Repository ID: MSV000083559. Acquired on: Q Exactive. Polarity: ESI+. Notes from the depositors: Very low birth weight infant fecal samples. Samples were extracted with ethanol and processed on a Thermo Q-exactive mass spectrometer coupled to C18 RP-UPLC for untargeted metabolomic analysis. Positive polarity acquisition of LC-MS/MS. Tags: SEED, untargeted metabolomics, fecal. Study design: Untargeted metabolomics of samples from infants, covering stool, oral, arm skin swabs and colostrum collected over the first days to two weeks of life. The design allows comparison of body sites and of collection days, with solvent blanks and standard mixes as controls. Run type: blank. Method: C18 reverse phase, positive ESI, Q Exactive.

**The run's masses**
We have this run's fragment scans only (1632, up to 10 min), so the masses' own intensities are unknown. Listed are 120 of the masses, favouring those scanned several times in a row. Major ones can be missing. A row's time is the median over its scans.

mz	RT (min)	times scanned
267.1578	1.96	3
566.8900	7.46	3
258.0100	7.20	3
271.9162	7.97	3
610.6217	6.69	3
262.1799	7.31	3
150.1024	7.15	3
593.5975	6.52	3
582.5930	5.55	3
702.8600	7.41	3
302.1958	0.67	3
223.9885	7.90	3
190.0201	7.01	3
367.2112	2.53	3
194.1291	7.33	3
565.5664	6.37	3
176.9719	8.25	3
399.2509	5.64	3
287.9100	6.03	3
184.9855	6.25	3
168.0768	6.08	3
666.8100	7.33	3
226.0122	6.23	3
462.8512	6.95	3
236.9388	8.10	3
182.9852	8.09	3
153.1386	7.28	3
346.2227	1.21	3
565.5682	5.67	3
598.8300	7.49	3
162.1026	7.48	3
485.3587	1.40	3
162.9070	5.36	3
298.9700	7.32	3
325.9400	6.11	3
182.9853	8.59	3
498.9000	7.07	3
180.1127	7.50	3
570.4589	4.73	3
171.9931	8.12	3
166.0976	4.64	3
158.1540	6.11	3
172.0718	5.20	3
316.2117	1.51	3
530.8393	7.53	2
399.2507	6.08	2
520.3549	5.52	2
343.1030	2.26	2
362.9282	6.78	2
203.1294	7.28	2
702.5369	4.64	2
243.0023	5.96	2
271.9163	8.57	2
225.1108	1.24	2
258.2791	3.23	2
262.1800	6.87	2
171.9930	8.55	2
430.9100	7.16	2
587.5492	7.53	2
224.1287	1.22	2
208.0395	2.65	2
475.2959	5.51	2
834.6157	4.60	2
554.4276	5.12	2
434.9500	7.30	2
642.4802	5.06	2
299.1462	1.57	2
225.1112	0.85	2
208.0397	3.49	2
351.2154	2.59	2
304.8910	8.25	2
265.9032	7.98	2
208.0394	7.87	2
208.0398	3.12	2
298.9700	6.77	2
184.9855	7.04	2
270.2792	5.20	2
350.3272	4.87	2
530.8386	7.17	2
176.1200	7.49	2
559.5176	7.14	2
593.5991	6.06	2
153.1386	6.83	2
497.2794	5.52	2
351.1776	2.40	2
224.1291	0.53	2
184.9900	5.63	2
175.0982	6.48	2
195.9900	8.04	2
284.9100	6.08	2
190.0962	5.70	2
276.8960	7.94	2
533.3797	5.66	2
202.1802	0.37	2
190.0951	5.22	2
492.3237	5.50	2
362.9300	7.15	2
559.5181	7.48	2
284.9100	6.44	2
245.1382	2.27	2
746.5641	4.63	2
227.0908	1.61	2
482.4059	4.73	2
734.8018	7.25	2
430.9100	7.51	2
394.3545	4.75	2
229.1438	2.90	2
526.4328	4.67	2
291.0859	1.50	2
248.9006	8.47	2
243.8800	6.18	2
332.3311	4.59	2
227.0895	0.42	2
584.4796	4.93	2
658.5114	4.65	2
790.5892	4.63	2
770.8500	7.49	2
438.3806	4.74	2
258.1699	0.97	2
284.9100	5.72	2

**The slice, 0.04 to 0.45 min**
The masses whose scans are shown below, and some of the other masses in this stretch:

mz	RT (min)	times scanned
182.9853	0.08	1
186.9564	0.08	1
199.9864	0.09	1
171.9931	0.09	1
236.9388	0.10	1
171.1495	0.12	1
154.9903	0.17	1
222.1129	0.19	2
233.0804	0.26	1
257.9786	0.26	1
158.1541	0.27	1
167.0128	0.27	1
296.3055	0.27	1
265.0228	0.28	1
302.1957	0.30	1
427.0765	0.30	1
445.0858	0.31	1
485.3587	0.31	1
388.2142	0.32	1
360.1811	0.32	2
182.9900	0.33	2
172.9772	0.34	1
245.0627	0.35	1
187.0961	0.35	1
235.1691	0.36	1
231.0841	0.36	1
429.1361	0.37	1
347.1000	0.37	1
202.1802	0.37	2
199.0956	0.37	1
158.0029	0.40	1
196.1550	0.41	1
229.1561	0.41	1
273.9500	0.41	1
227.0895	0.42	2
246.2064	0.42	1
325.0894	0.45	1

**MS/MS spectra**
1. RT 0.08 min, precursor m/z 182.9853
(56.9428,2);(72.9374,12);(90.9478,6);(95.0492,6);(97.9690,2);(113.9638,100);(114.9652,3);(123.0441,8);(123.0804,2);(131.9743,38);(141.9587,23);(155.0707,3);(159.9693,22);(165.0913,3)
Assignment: Reads as inorganic or metal-containing ion. (p = 0.80)

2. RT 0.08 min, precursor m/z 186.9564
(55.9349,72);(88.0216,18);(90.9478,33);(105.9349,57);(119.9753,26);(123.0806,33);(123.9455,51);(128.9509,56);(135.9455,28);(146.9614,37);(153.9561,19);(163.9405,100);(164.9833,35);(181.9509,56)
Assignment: Reads as inorganic or metal-containing ion. (p = 0.80)

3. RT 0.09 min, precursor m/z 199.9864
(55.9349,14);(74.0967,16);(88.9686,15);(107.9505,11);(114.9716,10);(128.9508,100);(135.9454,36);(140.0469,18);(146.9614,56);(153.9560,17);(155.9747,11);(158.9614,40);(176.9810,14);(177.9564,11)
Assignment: Reads as inorganic or metal-containing ion. (p = 0.80)

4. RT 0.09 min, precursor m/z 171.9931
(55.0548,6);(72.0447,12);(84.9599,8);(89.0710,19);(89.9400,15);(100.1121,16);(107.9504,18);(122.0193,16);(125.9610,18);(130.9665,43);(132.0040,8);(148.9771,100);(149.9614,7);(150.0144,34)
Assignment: Reads as inorganic or metal-containing ion. (p = 0.80)

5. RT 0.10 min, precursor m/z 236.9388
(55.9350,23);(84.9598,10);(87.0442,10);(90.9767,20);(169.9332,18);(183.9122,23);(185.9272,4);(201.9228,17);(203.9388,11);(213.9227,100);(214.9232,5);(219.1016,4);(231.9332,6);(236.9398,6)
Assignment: Reads as inorganic or metal-containing ion. (p = 0.80)

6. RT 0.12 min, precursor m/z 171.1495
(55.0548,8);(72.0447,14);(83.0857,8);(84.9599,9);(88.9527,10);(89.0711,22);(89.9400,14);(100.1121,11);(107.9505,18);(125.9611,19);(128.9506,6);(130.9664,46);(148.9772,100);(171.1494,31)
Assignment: Best ion formula, uncertain: C9H19N2O+. Some main peaks are unassigned, so the spectrum may be mixed.

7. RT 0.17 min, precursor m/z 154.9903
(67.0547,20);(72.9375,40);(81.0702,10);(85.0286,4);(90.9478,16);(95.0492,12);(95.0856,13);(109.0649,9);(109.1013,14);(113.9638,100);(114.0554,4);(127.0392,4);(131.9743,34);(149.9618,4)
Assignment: Reads as iron adduct ion (FeC4H7N2O+). (p = 0.95)

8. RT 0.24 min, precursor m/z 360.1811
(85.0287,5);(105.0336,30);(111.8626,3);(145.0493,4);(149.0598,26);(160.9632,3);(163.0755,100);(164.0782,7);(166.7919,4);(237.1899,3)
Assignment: Tentatively Di(propylene glycol) dibenzoate, CC(COCC(C)OC(=O)c1ccccc1)OC(=O)c1ccccc1 (C20H22O5, [M+NH4]+). (p = 0.61). Class: Benzene and substituted derivatives.
Peaks: m/z 85.0287 C4H5O2+ | m/z 105.0336 C7H5O+ | m/z 145.0493 C6H9O4+ | m/z 149.0598 C9H9O2+ | m/z 163.0755 C10H11O2+
Candidates for C20H22O5 [M+NH4]+, with the chance of each: Di(propylene glycol) dibenzoate, CC(COCC(C)OC(=O)c1ccccc1)OC(=O)c1ccccc1 (61%) | 2-(2-benzoyloxypropoxy)propyl benzoate, CC(COC(=O)c1ccccc1)OCC(C)OC(=O)c1ccccc1 (14%) | 2-(1-benzoyloxypropan-2-yloxy)propyl benzoate, CC(COC(=O)c1ccccc1)OC(C)COC(=O)c1ccccc1 (6%) | 3-(3-benzoyloxypropoxy)propyl benzoate, O=C(OCCCOCCCOC(=O)c1ccccc1)c1ccccc1 (4%) | not listed (15%)

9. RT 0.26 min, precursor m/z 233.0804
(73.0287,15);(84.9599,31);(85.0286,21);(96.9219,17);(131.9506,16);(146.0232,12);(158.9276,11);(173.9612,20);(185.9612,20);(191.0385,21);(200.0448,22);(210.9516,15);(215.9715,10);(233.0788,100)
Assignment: Reads as metal adduct ion. (p = 0.54)

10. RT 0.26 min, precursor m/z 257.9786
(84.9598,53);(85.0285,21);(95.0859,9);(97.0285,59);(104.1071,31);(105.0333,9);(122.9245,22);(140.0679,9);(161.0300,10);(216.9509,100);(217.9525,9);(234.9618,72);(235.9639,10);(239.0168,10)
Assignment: Not annotated.

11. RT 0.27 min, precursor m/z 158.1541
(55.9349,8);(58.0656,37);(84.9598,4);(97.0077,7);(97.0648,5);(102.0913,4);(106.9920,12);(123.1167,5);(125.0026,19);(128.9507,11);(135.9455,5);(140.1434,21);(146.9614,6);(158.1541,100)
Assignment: C9H20NO+; most likely C9H19NO as [M+H]+. No structure assigned.

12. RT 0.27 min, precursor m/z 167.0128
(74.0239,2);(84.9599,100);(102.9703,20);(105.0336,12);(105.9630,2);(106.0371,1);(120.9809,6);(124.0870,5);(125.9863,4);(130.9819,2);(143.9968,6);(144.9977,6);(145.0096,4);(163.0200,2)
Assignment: Reads as inorganic or metal-containing ion. (p = 0.80)

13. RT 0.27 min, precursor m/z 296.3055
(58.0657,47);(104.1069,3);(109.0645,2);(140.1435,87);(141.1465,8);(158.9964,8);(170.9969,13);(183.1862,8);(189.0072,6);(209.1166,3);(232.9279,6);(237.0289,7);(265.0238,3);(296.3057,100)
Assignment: Small ions: 140.1435 C9H18N+, 58.0657 C3H8N+. Formula candidates: C18H38N3+ 0.19.

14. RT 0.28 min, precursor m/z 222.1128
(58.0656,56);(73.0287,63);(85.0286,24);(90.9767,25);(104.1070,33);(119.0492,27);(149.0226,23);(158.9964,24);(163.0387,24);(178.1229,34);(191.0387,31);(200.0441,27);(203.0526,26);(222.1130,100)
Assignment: Best ion formula, uncertain: C12H16NO3+. (p = 0.83).
Peaks: m/z 58.0656 C3H8N+ | m/z 73.0287 C3H5O2+ | m/z 85.0286 C4H5O2+ | m/z 119.0492 C8H7O+ | m/z 149.0226 C8H5O3+ (loss of C4H11N) | m/z 163.0387 C9H7O3+ (loss of C3H9N) | m/z 178.1229 C11H16NO+ (loss of CO2) | m/z 222.1130 C12H16NO3+ (precursor)

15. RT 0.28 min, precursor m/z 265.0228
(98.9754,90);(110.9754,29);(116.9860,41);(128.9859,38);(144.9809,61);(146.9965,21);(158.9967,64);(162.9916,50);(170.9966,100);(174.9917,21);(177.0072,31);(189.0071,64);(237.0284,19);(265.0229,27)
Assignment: Reads as calcium adduct ion (CaC7H13O8+). (p = 0.97)

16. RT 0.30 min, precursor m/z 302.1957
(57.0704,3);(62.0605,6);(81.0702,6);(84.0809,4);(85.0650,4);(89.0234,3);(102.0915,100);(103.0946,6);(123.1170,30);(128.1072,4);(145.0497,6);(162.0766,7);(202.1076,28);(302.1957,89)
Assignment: [M+H]+ of C15H27NO5; a weak lead is CC1(C)CC(OC(=O)CCC(=O)O)CC(C)(C)N1CCO or something close to it. (p = 0.51).
Peaks: m/z 62.0605 C2H8NO+ | m/z 81.0702 C6H9+ | m/z 102.0915 C5H12NO+ | m/z 123.1170 C9H15+ | m/z 145.0497 C6H9O4+ | m/z 162.0766 C6H12NO4+ | m/z 202.1076 C9H16NO4+ | m/z 302.1957 C15H28NO5+ (precursor)

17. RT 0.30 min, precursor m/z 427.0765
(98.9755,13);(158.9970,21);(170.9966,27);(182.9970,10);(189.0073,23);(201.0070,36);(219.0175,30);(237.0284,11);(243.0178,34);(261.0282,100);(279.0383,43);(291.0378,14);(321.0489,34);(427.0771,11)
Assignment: Reads as metal adduct ion. (p = 0.58)

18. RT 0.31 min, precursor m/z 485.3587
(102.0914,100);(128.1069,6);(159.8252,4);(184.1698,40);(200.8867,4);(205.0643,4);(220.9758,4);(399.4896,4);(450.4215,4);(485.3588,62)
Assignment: Tentatively CC1(C)CC(OC(=O)CCC(=O)OC2CC(C)(C)N(CCO)C(C)(C)C2)CC(C)(C)N1CCO (C26H48N2O6, [M+H]+). (p = 0.69).
Peaks: m/z 102.0914 C5H12NO+ | m/z 128.1069 C7H14NO+ | m/z 184.1698 C11H22NO+ | m/z 485.3588 C26H49N2O6+ (precursor)
Candidates for C26H48N2O6 [M+H]+, with the chance of each: CC1(C)CC(OC(=O)CCC(=O)OC2CC(C)(C)N(CCO)C(C)(C)C2)CC(C)(C)N1CCO (69%) | CCON1C(C)(C)CC(OC(=O)CCC(=O)OC2CC(C)(C)N(OCC)C(C)(C)C2)CC1(C)C (4%) | not listed (27%)

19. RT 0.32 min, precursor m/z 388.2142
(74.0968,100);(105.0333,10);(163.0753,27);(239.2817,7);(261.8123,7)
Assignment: Small ions: 74.0968 C4H12N+. Formula candidates: C22H30NO5+ 0.14.

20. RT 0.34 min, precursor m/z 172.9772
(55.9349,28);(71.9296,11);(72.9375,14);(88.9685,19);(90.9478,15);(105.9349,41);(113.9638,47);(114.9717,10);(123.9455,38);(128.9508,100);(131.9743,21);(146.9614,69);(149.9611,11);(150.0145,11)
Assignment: Reads as inorganic or metal-containing ion. (p = 0.80)

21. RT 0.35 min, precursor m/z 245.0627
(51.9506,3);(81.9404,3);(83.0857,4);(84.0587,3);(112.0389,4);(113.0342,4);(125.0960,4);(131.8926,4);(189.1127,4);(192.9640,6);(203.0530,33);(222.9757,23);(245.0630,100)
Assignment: Best ion formula, uncertain: C8H14NaO7+. This scan alone may not settle the call.

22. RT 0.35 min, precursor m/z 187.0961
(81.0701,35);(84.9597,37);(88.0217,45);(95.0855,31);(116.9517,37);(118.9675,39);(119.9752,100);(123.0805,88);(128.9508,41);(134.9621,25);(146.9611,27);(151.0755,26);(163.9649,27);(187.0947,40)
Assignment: C9H15O4+; most likely C9H14O4 as [M+H]+. No structure assigned. Some main peaks are unassigned, so the spectrum may be mixed.

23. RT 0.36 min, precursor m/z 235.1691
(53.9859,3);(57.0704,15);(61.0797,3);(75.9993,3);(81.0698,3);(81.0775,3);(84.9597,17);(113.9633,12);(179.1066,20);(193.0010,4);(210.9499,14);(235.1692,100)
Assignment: [M+H]+ of C15H22O2, probably 3,5-Ditert-butyl-4-hydroxybenzaldehyde, CC(C)(C)c1cc(C=O)cc(C(C)(C)C)c1O.

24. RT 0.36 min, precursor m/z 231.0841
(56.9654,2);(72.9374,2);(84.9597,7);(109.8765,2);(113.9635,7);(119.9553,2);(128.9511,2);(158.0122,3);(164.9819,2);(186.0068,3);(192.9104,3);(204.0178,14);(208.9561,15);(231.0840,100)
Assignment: Best ion formula, uncertain: C8H16NaO6+. This scan alone may not settle the call.

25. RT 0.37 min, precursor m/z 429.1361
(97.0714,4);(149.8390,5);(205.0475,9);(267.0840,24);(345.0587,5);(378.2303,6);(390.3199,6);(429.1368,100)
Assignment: C17H26NaO11+; most likely C17H26O11 as [M+Na]+. No structure assigned. (p = 0.78).
Peaks: m/z 205.0475 C9H10NaO4+ | m/z 267.0840 C11H16NaO6+ | m/z 429.1368 C17H26NaO11+ (precursor)

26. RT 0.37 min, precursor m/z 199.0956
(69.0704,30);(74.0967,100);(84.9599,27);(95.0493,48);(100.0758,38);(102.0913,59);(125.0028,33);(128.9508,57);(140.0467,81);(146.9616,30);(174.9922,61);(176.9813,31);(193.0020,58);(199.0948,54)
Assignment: Best ion formula, uncertain: C8H16NaO4+. This scan alone may not settle the call. Some main peaks are unassigned, so the spectrum may be mixed.

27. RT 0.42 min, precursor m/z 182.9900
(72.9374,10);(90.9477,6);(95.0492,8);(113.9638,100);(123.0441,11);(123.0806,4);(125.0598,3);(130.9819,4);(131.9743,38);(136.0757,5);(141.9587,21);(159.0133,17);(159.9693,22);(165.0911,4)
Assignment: Reads as inorganic or metal-containing ion. This scan alone may not settle the call. (p = 0.77)

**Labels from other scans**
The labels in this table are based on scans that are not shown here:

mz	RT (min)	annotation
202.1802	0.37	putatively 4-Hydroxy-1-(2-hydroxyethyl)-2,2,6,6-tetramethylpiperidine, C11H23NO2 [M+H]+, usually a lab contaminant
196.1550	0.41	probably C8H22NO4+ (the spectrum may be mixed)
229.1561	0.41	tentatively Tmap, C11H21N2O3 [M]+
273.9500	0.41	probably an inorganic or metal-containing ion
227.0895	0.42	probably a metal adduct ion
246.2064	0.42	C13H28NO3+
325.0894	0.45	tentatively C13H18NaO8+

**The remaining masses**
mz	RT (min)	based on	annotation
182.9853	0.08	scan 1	probably an inorganic or metal-containing ion
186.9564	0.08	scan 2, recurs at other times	probably an inorganic or metal-containing ion (perhaps background, or a peak's tail)
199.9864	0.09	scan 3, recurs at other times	probably an inorganic or metal-containing ion (perhaps background, or a peak's tail)
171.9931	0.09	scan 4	probably an inorganic or metal-containing ion
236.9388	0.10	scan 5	probably an inorganic or metal-containing ion
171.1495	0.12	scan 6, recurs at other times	tentatively C9H19N2O+ (the spectrum may be mixed) (perhaps background, or a peak's tail)
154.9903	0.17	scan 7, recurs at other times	probably an iron adduct ion (perhaps background, or a peak's tail)
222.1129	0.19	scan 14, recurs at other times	tentatively C12H16NO3+ (perhaps background, or a peak's tail)
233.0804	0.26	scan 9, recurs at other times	probably a metal adduct ion (perhaps background, or a peak's tail)
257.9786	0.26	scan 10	unknown
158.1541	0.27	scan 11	probably C9H19NO [M+H]+
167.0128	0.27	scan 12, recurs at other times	probably an inorganic or metal-containing ion (perhaps background, or a peak's tail)
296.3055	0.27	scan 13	unknown
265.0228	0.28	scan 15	probably a calcium adduct ion
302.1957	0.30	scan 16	tentatively CC1(C)CC(OC(=O)CCC(=O)O)CC(C)(C)N1CCO or an isomer, C15H27NO5 [M+H]+, usually a lab contaminant
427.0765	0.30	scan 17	probably a metal adduct ion
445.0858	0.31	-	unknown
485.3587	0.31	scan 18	tentatively CC1(C)CC(OC(=O)CCC(=O)OC2CC(C)(C)N(CCO)C(C)(C)C2)CC(C)(C)N1CCO, C26H48N2O6 [M+H]+, usually a lab contaminant
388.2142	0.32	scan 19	unknown
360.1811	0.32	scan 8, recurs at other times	tentatively Di(propylene glycol) dibenzoate, C20H22O5 [M+NH4]+, usually a lab contaminant (perhaps background, or a peak's tail)
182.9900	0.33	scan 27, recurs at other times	probably an inorganic or metal-containing ion (perhaps background, or a peak's tail)
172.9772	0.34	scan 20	probably an inorganic or metal-containing ion
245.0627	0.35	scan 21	tentatively C8H14NaO7+
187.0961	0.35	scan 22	probably C9H14O4 [M+H]+ (the spectrum may be mixed)
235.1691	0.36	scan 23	likely 3,5-Ditert-butyl-4-hydroxybenzaldehyde, C15H22O2 [M+H]+, usually a lab contaminant
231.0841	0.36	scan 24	tentatively C8H16NaO6+
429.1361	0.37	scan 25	probably C17H26O11 [M+Na]+
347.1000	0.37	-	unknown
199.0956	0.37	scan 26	tentatively C8H16NaO4+ (the spectrum may be mixed)
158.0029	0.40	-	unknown